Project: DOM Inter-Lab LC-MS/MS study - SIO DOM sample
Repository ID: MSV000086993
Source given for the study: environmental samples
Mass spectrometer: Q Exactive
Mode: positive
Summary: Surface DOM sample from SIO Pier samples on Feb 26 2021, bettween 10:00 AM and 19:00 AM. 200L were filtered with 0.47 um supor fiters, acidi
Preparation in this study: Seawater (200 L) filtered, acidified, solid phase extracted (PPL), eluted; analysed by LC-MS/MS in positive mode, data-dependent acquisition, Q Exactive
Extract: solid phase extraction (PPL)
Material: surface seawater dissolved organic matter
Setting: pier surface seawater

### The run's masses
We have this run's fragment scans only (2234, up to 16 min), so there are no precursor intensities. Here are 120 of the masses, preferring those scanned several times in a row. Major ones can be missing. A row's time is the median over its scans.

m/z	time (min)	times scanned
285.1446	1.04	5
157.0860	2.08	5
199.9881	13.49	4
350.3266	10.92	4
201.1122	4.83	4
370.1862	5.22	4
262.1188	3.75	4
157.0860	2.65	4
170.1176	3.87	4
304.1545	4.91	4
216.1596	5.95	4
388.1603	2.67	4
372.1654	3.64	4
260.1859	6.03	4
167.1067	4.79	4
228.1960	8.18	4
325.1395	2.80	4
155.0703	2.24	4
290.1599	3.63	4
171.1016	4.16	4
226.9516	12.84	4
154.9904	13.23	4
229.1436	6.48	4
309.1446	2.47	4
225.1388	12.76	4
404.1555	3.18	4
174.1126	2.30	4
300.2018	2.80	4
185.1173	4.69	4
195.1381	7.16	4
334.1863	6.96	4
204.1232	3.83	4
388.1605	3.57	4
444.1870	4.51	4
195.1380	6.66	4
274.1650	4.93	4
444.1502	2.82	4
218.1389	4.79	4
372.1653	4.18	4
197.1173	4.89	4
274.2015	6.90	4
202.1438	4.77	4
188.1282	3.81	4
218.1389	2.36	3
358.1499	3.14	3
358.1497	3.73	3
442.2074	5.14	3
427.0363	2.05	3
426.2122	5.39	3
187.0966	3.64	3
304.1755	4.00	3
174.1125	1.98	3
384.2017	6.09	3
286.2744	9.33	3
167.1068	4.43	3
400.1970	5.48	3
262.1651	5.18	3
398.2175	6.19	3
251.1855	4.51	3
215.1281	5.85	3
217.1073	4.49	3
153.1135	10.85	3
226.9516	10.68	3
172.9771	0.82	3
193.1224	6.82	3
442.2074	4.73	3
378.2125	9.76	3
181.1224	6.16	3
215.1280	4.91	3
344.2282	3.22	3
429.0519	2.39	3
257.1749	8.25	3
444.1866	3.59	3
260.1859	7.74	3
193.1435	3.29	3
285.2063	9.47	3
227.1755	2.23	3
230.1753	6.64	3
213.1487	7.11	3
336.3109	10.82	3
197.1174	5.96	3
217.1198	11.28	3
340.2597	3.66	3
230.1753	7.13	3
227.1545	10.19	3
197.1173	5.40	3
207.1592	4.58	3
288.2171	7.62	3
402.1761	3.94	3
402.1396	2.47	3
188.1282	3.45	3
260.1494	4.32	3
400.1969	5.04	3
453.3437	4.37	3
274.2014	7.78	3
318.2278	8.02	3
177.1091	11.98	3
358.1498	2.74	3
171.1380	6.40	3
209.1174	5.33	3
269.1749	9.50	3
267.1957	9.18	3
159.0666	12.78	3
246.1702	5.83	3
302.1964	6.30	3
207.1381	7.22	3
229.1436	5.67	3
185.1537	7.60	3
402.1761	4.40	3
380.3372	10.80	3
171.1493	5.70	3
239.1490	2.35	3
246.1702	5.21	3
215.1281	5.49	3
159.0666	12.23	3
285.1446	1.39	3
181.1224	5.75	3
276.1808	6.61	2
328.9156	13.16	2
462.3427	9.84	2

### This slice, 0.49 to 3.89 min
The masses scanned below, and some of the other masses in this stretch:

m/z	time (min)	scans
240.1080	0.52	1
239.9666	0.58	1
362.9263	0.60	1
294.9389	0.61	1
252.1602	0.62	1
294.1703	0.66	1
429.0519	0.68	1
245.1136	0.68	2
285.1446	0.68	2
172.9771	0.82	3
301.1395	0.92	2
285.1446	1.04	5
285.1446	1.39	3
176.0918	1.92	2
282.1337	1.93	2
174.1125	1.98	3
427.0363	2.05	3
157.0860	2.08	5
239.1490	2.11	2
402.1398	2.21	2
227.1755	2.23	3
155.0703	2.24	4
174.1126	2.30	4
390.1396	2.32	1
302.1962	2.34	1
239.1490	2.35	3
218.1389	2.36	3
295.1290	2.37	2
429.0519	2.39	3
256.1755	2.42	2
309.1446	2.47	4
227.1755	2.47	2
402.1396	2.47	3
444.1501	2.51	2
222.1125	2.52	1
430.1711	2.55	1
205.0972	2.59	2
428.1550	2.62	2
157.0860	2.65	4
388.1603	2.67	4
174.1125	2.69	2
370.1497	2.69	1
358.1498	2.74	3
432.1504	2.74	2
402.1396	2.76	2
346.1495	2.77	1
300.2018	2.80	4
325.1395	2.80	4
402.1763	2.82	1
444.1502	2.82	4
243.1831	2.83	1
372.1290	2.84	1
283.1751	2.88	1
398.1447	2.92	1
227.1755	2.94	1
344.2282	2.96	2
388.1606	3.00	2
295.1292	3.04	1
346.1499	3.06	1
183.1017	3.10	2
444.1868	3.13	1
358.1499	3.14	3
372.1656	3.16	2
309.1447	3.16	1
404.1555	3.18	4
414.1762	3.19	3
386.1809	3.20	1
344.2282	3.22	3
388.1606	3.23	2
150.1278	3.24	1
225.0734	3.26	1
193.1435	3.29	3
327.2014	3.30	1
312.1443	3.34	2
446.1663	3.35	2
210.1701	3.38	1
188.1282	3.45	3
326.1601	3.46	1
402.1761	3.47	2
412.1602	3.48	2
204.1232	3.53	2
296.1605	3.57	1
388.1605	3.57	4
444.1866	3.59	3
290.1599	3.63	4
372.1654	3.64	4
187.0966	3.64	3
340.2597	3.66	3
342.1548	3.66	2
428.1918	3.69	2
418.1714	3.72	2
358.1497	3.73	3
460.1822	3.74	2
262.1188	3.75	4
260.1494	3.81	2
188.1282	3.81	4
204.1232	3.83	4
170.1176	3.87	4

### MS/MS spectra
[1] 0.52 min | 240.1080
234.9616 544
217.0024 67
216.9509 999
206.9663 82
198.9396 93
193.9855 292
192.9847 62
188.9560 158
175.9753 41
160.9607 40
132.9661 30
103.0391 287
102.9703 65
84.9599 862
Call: Ion formula probably C8H18NO7+. Another ion of the same compound would help confirm this. Much of the strong signal is not assigned to this ion.

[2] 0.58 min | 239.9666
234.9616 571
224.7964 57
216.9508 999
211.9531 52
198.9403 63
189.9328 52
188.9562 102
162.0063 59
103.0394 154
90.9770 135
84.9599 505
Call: Likely inorganic or metal-containing ion.

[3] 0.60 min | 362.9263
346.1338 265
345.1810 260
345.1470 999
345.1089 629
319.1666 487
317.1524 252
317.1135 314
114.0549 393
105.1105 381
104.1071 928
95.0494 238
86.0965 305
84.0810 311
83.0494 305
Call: Likely salt cluster ion. A better scan would help confirm this.

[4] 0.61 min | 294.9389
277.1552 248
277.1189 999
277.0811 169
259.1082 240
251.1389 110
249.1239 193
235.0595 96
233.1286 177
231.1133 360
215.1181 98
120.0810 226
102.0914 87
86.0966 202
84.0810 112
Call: Likely salt cluster ion. A better scan would help confirm this.

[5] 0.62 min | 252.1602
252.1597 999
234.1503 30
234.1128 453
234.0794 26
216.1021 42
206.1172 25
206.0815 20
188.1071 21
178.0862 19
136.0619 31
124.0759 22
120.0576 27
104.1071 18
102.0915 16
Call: Ion formula probably C14H22NO3+.

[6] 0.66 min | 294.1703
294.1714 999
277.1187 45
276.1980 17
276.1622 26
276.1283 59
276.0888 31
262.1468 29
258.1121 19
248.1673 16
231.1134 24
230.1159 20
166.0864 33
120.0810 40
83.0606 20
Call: Ion formula probably C16H24NO4+.

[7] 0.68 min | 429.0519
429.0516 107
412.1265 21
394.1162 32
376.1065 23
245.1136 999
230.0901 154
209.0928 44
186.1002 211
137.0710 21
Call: Tentative formulas, best first: C17H18ClN2O7S+, score 0.50. Top candidate: [M+H]+ of C17H17ClN2O7S.

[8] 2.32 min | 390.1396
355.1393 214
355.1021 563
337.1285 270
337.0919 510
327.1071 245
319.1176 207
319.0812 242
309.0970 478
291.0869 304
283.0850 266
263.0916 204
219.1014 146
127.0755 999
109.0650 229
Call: C16H24NO10+; most likely C16H20O10 as [M+NH4]+. No structure assigned.
Assigned peaks: 355.1021: C16H19O9+ (H2O + NH3 lost) | 337.0919: C16H17O8+ (2 H2O + NH3 lost) | 327.1071: C15H19O8+ (CH5NO2 lost) | 319.0812: C16H15O7+ | 309.0970: C15H17O7+ | 291.0869: C15H15O6+ | 263.0916: C14H15O5+ | 219.1014: C13H15O3+ | 127.0755: C7H11O2+ | 109.0650: C7H9O+

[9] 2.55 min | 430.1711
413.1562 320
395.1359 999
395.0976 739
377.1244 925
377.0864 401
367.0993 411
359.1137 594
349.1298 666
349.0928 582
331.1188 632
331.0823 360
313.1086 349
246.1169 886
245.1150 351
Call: C19H28NO10+; most likely C19H24O10 as [M+NH4]+. No structure assigned.

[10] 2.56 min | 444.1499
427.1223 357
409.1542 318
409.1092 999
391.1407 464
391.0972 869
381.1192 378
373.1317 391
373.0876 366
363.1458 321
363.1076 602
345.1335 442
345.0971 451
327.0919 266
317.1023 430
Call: Composition C19H26NO11+; not identified further.
Assigned peaks: 381.1192: C18H21O9+ (CH5NO2 lost) | 363.1076: C18H19O8+ | 345.0971: C18H17O7+ | 327.0919: C11H19O11+ | 317.1023: C17H17O6+

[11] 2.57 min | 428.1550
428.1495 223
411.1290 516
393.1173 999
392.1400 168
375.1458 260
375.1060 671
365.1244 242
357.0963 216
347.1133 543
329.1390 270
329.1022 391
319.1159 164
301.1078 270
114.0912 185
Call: C19H26NO10+; most likely C19H22O10 as [M+NH4]+. No structure assigned.
Assigned peaks: 411.1290: C19H23O10+ (NH3 lost) | 365.1244: C18H21O8+ (CH5NO2 lost) | 347.1133: C18H19O7+ | 329.1022: C18H17O6+ | 301.1078: C17H17O5+

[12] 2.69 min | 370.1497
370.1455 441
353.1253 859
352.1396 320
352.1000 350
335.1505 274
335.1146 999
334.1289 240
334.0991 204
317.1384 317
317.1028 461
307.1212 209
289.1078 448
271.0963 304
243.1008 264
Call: Composition C17H24NO8+; not identified further.

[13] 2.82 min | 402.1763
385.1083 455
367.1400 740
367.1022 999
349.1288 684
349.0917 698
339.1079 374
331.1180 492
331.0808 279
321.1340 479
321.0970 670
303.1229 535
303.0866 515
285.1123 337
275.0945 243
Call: C18H28NO9+; most likely C18H24O9 as [M+NH4]+. No structure assigned.
Assigned peaks: 367.1400: C18H23O8+ (H2O + NH3 lost) | 349.1288: C18H21O7+ (2 H2O + NH3 lost) | 339.1079: C16H19O8+ | 331.1180: C18H19O6+ | 321.1340: C17H21O6+ | 321.0970: C16H17O7+ | 303.1229: C17H19O5+ | 303.0866: C16H15O6+ | 285.1123: C17H17O4+

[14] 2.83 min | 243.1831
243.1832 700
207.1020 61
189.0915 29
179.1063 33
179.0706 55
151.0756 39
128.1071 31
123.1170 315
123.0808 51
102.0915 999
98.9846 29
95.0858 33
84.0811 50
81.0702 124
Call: Small ions: 123.1170 C9H15+, 102.0915 C5H12NO+, 81.0702 C6H9+.

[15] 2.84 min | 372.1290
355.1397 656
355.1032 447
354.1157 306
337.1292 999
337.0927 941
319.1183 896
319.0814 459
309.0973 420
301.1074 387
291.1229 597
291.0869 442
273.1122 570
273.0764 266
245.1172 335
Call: Composition C16H22NO9+; not identified further.
Assigned peaks: 355.1032: C16H19O9+ (NH3 lost) | 337.0927: C16H17O8+ (H2O + NH3 lost) | 319.0814: C16H15O7+ (2 H2O + NH3 lost) | 309.0973: C15H17O7+ (CH5NO2 lost) | 291.0869: C15H15O6+ | 273.0764: C15H13O5+ | 245.1172: C15H17O3+

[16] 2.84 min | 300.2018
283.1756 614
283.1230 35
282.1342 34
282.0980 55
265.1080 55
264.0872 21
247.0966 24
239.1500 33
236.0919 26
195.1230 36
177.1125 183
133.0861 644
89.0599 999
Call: C12H26O7, seen as [M+NH4]+; assigned to Hexaethylene glycol, OCCOCCOCCOCCOCCOCCO. Class: Organooxygen compounds.
Assigned peaks: 283.1756: C12H27O7+ (NH3 lost) | 133.0861: C6H13O3+ (*CCOCCOCCO) | 89.0599: C4H9O2+ (*CCOCCO)
Ranked candidates for C12H26O7 [M+NH4]+: 0.95 Hexaethylene glycol, OCCOCCOCCOCCOCCOCCO | 0.05 not listed

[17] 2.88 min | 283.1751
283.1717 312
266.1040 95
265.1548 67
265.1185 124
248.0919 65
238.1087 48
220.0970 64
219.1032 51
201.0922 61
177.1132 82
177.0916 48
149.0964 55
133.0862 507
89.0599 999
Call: Appears at about the same time as scan 16, and the two masses fit one molecule, C12H26O7, as [M+NH4]+ there and [M+H]+ here. That would make the ion C12H27O7+.
Assigned peaks: 177.1132: C8H17O4+ | 149.0964: C10H13O+ | 133.0862: C6H13O3+ | 89.0599: C4H9O2+

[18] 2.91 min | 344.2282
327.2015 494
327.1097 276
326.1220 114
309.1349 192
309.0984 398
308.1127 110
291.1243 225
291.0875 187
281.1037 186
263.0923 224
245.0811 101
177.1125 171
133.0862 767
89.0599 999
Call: [M+NH4]+ of C14H30O8; probably heptaethylene glycol, OCCOCCOCCOCCOCCOCCOCCO or a near isomer.
Assigned peaks: 327.2015: C14H31O8+ (NH3 lost) | 177.1125: C8H17O4+ | 133.0862: C6H13O3+ | 89.0599: C4H9O2+
Ranked candidates for C14H30O8 [M+NH4]+: 0.15 heptaethylene glycol, OCCOCCOCCOCCOCCOCCOCCO | 0.85 not listed

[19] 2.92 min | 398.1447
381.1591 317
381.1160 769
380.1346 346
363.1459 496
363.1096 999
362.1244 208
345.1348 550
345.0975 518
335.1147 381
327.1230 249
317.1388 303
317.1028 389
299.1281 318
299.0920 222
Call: Composition C18H24NO9+; not identified further.

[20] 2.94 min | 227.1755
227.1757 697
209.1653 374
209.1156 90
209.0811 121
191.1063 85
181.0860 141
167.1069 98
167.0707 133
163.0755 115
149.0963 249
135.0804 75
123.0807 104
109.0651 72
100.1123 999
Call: Ion formula probably C12H23N2O2+.
Assigned peaks: 227.1757: precursor | 209.1653: C12H21N2O+ (H2O lost) | 167.1069: C10H15O2+ (C2H8N2 lost) | 149.0963: C10H13O+ | 135.0804: C9H11O+ | 123.0807: C8H11O+ | 109.0651: C7H9O+ | 100.1123: C6H14N+

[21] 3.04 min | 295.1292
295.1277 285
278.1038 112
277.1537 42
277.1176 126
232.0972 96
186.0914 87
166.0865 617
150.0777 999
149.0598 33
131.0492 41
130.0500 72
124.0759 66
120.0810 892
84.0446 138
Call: Likely Glutamylphenylalanine, NC(CCC(=O)NC(Cc1ccccc1)C(=O)O)C(=O)O (C14H18N2O5, [M+H]+). Class: Carboxylic acids and derivatives.
Assigned peaks: 295.1277: precursor | 232.0972: C13H14NO3+ (CH5NO2 lost) | 186.0914: C12H12NO+ | 166.0865: C9H12NO2+ (*NC(Cc1ccccc1)C(=O)O) | 131.0492: C9H7O+ | 130.0500: C5H8NO3+ (*C(=O)CCC(N)C(=O)O) | 124.0759: C7H10NO+ | 120.0810: C8H10N+ phenylalanine immonium | 84.0446: C4H6NO+
Ranked candidates for C14H18N2O5 [M+H]+: 0.78 Glutamylphenylalanine, NC(CCC(=O)NC(Cc1ccccc1)C(=O)O)C(=O)O | 0.22 not listed

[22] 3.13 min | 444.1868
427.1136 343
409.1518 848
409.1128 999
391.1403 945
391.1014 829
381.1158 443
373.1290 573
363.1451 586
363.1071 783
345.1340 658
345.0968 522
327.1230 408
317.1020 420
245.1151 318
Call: C20H30NO10+; most likely C20H26O10 as [M+NH4]+. No structure assigned.
Assigned peaks: 391.1403: C20H23O8+ (2 H2O + NH3 lost) | 373.1290: C20H21O7+ | 363.1451: C19H23O7+ | 363.1071: C18H19O8+ | 345.1340: C19H21O6+ | 345.0968: C18H17O7+ | 327.1230: C19H19O5+ | 317.1020: C17H17O6+

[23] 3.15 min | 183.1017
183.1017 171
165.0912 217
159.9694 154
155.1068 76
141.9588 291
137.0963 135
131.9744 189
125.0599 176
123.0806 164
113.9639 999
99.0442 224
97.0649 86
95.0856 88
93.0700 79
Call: C10H15O3+; most likely C10H14O3 as [M+H]+. No structure assigned. Much of the strong signal is not assigned to this ion.

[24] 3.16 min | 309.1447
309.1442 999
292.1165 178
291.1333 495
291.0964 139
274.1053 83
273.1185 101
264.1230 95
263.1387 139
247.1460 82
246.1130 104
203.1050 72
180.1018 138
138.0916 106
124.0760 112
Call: Composition C15H21N2O5+; not identified further.

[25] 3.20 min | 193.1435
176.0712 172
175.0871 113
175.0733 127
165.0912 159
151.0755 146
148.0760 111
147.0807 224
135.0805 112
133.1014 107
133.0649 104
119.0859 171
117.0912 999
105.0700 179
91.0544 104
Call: C9H21O4+; most likely C9H20O4 as [M+H]+. No structure assigned.

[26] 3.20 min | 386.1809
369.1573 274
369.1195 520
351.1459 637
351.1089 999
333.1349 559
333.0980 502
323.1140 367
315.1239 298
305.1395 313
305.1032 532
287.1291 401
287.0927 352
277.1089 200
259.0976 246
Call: C18H28NO8+; most likely C18H24O8 as [M+NH4]+. No structure assigned.

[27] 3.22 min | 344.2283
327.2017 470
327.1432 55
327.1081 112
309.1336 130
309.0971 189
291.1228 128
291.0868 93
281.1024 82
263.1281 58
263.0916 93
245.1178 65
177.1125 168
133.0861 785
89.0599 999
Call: [M+NH4]+ of C14H30O8: heptaethylene glycol, OCCOCCOCCOCCOCCOCCOCCO, or an isomer much like it.
Assigned peaks: 327.2017: C14H31O8+ (NH3 lost) | 177.1125: C8H17O4+ | 133.0861: C6H13O3+ | 89.0599: C4H9O2+
Ranked candidates for C14H30O8 [M+NH4]+: 0.15 heptaethylene glycol, OCCOCCOCCOCCOCCOCCOCCO | 0.85 not listed

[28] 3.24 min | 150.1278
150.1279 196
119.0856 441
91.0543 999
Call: Composition C10H16N+; not identified further.
Assigned peaks: 150.1279: precursor | 119.0856: C9H11+ (CH5N lost) | 91.0543: C7H7+ (C3H9N lost)

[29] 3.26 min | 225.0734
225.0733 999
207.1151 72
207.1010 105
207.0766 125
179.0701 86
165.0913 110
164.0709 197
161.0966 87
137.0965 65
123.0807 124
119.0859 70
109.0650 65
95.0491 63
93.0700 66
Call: Composition C9H14NaO5+; not identified further. Another ion of the same compound would help confirm this.

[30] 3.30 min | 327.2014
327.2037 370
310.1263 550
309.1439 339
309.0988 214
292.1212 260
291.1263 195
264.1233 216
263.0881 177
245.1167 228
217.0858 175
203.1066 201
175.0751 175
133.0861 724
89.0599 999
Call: Comes out with scan 27, and together they fit one molecule, C14H30O8, as [M+NH4]+ there and [M+H]+ here. That would make the ion C14H31O8+.

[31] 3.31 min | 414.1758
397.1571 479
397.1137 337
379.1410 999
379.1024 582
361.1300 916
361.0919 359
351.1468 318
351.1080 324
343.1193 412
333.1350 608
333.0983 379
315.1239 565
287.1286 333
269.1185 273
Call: C19H28NO9+; most likely C19H24O9 as [M+NH4]+. No structure assigned.

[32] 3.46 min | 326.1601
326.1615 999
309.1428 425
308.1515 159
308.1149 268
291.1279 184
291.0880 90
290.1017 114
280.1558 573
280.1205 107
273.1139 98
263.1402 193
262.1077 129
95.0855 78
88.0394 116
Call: C16H24NO6+; most likely C16H23NO6 as [M+H]+. No structure assigned.

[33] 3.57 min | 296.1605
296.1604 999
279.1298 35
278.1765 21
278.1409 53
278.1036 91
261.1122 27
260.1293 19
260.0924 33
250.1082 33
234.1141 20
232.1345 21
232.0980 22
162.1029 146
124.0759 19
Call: Small ions: 162.1029 C9H12N3+, 124.0759 C7H10NO+.

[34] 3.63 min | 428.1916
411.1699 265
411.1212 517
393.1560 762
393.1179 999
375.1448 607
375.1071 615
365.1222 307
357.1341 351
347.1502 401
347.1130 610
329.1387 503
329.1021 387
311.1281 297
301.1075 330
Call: C20H30NO9+; most likely C20H26O9 as [M+NH4]+. No structure assigned.
Assigned peaks: 393.1560: C20H25O8+ (H2O + NH3 lost) | 375.1448: C20H23O7+ (2 H2O + NH3 lost) | 357.1341: C20H21O6+ | 347.1502: C19H23O6+ | 347.1130: C18H19O7+ | 329.1387: C19H21O5+ | 329.1021: C18H17O6+ | 311.1281: C19H19O4+ | 301.1075: C17H17O5+

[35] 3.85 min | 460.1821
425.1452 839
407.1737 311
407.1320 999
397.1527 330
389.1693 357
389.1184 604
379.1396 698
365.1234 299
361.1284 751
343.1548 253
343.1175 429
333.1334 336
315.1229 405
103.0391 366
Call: Composition C20H30NO11+; not identified further.
Assigned peaks: 425.1452: C20H25O10+ (H2O + NH3 lost) | 389.1693: C17H27NO9+• | 379.1396: C19H23O8+ | 365.1234: C18H21O8+ | 361.1284: C19H21O7+ | 343.1175: C19H19O6+ | 333.1334: C18H21O6+ | 315.1229: C18H19O5+ | 103.0391: C4H7O3+

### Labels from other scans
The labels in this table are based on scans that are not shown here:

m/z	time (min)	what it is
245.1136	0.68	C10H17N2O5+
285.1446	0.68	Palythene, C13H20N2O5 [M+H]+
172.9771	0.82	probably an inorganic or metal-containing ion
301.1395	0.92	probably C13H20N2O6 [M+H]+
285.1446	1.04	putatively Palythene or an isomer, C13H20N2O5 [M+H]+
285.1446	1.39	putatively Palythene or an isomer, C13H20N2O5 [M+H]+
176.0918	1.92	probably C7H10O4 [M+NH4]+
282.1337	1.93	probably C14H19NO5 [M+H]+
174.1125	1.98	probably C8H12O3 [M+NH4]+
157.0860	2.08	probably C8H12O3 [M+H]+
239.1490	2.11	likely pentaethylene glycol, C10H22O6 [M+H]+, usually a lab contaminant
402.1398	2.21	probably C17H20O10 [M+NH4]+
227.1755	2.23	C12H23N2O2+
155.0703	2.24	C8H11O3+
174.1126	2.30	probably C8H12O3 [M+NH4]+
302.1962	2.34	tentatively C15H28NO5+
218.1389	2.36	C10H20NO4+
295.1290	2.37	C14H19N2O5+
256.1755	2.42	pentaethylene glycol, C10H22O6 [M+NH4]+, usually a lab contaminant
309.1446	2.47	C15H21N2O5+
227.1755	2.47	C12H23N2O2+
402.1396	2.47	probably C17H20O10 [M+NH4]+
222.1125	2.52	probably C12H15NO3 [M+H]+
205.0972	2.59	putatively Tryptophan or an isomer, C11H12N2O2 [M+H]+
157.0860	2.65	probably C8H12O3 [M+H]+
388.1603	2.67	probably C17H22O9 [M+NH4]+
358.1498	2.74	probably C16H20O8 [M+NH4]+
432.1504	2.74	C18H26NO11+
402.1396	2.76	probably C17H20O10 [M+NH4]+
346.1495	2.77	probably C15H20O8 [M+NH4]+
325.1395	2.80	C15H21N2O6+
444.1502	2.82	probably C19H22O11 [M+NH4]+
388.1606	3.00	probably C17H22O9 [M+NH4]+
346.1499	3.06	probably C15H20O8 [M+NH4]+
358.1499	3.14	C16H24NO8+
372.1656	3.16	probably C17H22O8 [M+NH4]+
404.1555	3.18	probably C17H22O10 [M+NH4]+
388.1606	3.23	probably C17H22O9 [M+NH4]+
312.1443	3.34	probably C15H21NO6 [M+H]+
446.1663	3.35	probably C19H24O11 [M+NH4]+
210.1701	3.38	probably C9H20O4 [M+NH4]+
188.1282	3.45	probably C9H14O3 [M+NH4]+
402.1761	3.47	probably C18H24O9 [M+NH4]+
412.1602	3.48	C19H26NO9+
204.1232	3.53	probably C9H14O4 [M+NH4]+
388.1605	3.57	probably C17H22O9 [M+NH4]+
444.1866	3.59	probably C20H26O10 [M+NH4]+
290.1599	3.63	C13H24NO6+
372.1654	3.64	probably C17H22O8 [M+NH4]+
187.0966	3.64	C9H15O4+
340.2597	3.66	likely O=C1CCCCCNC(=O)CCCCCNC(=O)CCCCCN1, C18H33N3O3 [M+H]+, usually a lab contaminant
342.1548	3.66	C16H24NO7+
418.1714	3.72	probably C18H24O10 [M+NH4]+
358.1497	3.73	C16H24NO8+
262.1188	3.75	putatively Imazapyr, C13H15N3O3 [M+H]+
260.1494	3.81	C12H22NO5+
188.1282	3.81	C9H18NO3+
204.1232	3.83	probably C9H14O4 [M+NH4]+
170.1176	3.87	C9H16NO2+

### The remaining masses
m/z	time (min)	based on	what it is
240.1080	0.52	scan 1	tentatively C8H18NO7+ (the spectrum may be mixed)
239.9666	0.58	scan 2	probably an inorganic or metal-containing ion
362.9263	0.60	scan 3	probably a salt cluster ion
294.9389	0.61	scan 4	probably a salt cluster ion
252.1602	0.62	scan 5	tentatively C14H22NO3+
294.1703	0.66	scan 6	tentatively C16H24NO4+
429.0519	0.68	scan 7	unlabelled
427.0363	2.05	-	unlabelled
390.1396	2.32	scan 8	probably C16H20O10 [M+NH4]+
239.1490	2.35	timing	probably [M+H]+ of the molecule that gives 256.1755 (pentaethylene glycol), usually a lab contaminant
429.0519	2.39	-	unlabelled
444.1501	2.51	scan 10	C19H26NO11+
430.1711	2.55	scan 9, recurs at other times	probably C19H24O10 [M+NH4]+ (perhaps background, or a peak's tail)
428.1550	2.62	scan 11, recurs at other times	probably C19H22O10 [M+NH4]+ (perhaps background, or a peak's tail)
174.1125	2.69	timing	probably [M+NH4]+ of the molecule that gives 157.0860 (C8H12O3)
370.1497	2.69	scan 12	probably C17H24NO8+
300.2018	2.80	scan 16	Hexaethylene glycol, C12H26O7 [M+NH4]+, usually a lab contaminant
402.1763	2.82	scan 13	probably C18H24O9 [M+NH4]+
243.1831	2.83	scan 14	unlabelled
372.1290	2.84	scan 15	C16H22NO9+
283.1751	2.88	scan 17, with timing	probably [M+H]+ of the molecule that gives 300.2018 (Hexaethylene glycol), usually a lab contaminant
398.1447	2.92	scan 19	probably C18H24NO9+
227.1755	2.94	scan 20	tentatively C12H23N2O2+
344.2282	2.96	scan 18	likely heptaethylene glycol or an isomer, C14H30O8 [M+NH4]+, usually a lab contaminant
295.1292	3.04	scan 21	likely Glutamylphenylalanine, C14H18N2O5 [M+H]+
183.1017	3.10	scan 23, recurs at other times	probably C10H14O3 [M+H]+ (the spectrum may be mixed) (perhaps background, or a peak's tail)
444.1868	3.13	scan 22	probably C20H26O10 [M+NH4]+
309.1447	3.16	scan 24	probably C15H21N2O5+
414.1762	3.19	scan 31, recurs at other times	probably C19H24O9 [M+NH4]+ (perhaps background, or a peak's tail)
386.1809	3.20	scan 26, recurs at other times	probably C18H24O8 [M+NH4]+ (perhaps background, or a peak's tail)
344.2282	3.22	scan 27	heptaethylene glycol or an isomer, C14H30O8 [M+NH4]+, usually a lab contaminant
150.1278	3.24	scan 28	C10H16N+
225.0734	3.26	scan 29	probably C9H14NaO5+
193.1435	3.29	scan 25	probably C9H20O4 [M+H]+
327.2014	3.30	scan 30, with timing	probably [M+H]+ of the molecule that gives 344.2282 (heptaethylene glycol or an isomer), usually a lab contaminant
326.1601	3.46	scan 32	probably C16H23NO6 [M+H]+
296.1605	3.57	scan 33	unlabelled
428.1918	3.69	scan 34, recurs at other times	probably C20H26O9 [M+NH4]+ (perhaps background, or a peak's tail)
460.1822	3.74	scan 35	C20H30NO11+

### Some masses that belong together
- At 2.42 min, 2 masses probably come from one molecule, pentaethylene glycol (C10H22O6), usually a lab contaminant: 256.1755 [M+NH4]+ and 239.1490 [M+H]+.
- At 2.65 min, 2 masses probably come from one molecule, C8H12O3: 157.0860 [M+H]+ and 174.1125 [M+NH4]+.
- At 2.80 min, 2 masses probably come from one molecule, Hexaethylene glycol (C12H26O7), usually a lab contaminant: 300.2018 [M+NH4]+ and 283.1751 [M+H]+.
- At 3.22 min, 2 masses probably come from one molecule, heptaethylene glycol or an isomer (C14H30O8), usually a lab contaminant: 344.2282 [M+NH4]+ and 327.2014 [M+H]+.